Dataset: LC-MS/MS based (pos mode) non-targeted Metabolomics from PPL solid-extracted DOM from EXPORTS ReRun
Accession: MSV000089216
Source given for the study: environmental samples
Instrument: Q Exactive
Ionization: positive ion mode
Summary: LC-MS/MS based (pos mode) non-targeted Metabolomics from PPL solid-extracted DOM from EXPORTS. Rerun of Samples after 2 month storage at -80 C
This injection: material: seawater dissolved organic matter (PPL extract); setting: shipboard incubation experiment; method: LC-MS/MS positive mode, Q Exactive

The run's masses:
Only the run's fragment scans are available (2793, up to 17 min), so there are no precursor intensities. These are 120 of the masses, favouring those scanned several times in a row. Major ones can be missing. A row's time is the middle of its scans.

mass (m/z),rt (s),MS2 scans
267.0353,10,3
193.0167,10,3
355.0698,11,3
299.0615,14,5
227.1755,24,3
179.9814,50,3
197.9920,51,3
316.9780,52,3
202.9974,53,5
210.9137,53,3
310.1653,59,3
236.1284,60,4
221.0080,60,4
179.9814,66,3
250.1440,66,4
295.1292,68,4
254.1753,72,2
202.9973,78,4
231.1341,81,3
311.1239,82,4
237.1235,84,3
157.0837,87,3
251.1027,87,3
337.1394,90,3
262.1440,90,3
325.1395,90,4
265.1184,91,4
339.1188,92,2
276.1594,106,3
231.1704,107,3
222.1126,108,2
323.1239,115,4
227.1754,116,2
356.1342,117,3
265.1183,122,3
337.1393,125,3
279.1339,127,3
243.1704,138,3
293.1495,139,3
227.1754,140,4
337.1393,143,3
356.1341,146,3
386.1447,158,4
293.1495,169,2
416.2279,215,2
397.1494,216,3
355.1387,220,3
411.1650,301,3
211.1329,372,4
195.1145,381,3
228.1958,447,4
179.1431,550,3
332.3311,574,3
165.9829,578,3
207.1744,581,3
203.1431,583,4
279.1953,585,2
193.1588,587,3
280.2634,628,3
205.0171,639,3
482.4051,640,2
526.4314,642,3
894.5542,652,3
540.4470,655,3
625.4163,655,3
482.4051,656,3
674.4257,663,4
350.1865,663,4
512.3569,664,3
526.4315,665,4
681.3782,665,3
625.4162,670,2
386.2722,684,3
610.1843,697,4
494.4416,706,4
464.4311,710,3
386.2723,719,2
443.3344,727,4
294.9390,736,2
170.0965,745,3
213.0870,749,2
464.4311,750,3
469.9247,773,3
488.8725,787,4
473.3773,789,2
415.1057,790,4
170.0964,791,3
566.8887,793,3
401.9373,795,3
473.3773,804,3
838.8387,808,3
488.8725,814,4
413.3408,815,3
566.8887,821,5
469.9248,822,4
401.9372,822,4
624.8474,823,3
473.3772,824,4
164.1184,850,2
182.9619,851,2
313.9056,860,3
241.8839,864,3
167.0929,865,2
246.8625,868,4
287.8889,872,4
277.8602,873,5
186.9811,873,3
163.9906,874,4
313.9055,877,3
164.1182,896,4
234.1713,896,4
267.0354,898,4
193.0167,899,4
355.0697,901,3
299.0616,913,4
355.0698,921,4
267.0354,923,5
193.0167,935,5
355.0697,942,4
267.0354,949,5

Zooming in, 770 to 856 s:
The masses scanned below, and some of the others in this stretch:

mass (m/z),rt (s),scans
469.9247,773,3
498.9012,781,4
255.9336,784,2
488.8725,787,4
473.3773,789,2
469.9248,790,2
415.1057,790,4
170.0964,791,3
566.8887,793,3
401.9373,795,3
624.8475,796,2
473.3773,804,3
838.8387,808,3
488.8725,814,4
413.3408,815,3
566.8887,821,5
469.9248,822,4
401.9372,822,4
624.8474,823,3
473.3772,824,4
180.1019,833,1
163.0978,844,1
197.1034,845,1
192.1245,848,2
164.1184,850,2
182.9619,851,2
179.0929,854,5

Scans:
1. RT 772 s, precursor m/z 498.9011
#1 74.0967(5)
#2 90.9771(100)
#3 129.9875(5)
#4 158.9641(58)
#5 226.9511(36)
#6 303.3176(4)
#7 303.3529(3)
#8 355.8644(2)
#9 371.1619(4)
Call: Reads as salt cluster ion. Confidence 0.96.

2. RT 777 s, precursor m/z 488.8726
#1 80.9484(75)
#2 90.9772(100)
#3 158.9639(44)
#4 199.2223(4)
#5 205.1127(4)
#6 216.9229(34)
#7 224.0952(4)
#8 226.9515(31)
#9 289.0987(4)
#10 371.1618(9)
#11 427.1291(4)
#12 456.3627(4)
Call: Reads as inorganic or metal-containing ion. Confidence 0.80.

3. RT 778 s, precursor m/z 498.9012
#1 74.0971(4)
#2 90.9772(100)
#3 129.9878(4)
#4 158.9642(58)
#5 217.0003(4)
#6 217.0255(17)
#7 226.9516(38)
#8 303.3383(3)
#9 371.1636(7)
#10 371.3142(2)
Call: Reads as salt cluster ion. Confidence 0.96.

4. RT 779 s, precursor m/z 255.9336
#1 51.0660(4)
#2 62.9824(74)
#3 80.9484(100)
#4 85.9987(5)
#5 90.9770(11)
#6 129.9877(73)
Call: Reads as inorganic or metal-containing ion. Confidence 0.80.

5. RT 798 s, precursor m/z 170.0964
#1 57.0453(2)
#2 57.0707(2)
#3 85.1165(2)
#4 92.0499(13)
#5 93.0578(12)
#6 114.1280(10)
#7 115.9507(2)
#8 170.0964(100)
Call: Ion formula C12H12N+; adduct and structure open. Confidence 1.00. Class: Benzene and substituted derivatives.
Fragment ions:
  170.0964 C12H12N+ (precursor)
  93.0578 C6H7N+•
  92.0499 C6H6N+ (loss of C6H6)

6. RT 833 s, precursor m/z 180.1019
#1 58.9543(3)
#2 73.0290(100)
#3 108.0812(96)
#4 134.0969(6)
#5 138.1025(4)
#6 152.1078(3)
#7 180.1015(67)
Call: Ion formula C10H14NO2+; adduct and structure open. Confidence 1.00.
Fragment ions:
  180.1015 C10H14NO2+ (precursor)
  134.0969 C9H12N+ (loss of CH2O2)
  108.0812 C7H10N+ (loss of C3H4O2)
  73.0290 C3H5O2+

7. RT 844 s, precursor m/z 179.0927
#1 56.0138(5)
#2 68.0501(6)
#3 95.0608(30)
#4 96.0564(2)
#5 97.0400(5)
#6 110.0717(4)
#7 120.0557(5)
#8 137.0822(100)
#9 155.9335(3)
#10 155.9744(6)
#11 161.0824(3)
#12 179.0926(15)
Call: Ion C8H11N4O+, likely [M+H]+ of C8H10N4O; structure open. Confidence 0.90.
Fragment ions:
  179.0926 C8H11N4O+ (precursor)
  137.0822 C6H9N4+ (loss of C2H2O)
  120.0557 C6H6N3+ (loss of C2H5NO)
  97.0400 C4H5N2O+ (loss of C4H6N2)
  95.0608 C5H7N2+ (loss of C3H4N2O)
  68.0501 C4H6N+
  56.0138 C2H2NO+

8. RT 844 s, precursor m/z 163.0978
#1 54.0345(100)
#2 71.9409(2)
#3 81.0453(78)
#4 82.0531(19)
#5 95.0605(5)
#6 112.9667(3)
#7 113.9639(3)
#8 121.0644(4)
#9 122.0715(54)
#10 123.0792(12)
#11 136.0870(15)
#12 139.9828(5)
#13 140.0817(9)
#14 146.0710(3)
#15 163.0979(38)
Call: Ion formula C8H11N4+; adduct and structure open. Confidence 1.00.
Fragment ions:
  163.0979 C8H11N4+ (precursor)
  136.0870 C7H10N3+ (loss of HCN)
  123.0792 C6H9N3+•
  122.0715 C6H8N3+ (loss of C2H3N)
  95.0605 C5H7N2+ (loss of C3H4N2)
  81.0453 C4H5N2+ (loss of C4H6N2)
  54.0345 C3H4N+

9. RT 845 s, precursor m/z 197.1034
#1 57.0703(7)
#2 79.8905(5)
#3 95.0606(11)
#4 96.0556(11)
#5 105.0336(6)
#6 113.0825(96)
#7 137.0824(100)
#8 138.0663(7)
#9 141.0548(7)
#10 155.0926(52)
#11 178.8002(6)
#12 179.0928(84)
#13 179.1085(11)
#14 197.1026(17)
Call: Ion C8H13N4O2+, likely [M+H]+ of C8H12N4O2; structure open. Confidence 0.99.
Fragment ions:
  197.1026 C8H13N4O2+ (precursor)
  179.0928 C8H11N4O+ (loss of H2O)
  155.0926 C6H11N4O+ (loss of C2H2O)
  138.0663 C6H8N3O+ (loss of C2H5NO)
  137.0824 C6H9N4+ (loss of C2H4O2)
  113.0825 C4H9N4+ (loss of C4H4O2)
  96.0556 C4H6N3+
  95.0606 C5H7N2+
  57.0703 C4H9+

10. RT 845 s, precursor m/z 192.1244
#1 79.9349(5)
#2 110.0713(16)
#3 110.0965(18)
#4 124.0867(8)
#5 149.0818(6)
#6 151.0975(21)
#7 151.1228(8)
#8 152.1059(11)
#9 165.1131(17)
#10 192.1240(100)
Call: Ion formula C9H14N5+; adduct and structure open. Confidence 1.00.
Fragment ions:
  192.1240 C9H14N5+ (precursor)
  165.1131 C8H13N4+ (loss of HCN)
  152.1059 C7H12N4+•
  151.0975 C7H11N4+ (loss of C2H3N)
  149.0818 C7H9N4+ (loss of C2H5N)
  124.0867 C6H10N3+ (loss of C3H4N2)
  110.0965 C7H12N+ (loss of C2H2N4)
  110.0713 C5H8N3+ (loss of C4H6N2)

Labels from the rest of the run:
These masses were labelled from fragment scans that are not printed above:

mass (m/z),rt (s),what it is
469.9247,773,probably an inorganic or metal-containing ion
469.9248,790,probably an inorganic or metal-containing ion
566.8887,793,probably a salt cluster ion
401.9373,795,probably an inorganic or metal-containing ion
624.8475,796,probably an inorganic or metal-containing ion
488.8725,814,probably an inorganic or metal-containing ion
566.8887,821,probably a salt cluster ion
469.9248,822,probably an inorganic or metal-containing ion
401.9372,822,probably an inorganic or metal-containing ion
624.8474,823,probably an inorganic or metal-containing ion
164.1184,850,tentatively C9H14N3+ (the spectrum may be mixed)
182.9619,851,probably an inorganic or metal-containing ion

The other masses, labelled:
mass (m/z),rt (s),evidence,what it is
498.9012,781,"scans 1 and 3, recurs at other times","probably a salt cluster ion (perhaps background, or a peak's tail)"
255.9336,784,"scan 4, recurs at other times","probably an inorganic or metal-containing ion (perhaps background, or a peak's tail)"
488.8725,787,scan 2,probably an inorganic or metal-containing ion
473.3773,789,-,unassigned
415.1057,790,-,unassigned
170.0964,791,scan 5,C12H12N+
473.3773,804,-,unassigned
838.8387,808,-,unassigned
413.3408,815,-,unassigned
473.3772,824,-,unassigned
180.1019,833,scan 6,C10H14NO2+
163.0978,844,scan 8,C8H11N4+
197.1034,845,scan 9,probably C8H12N4O2 [M+H]+
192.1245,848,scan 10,C9H14N5+
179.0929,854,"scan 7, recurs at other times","probably C8H10N4O [M+H]+ (perhaps background, or a peak's tail)"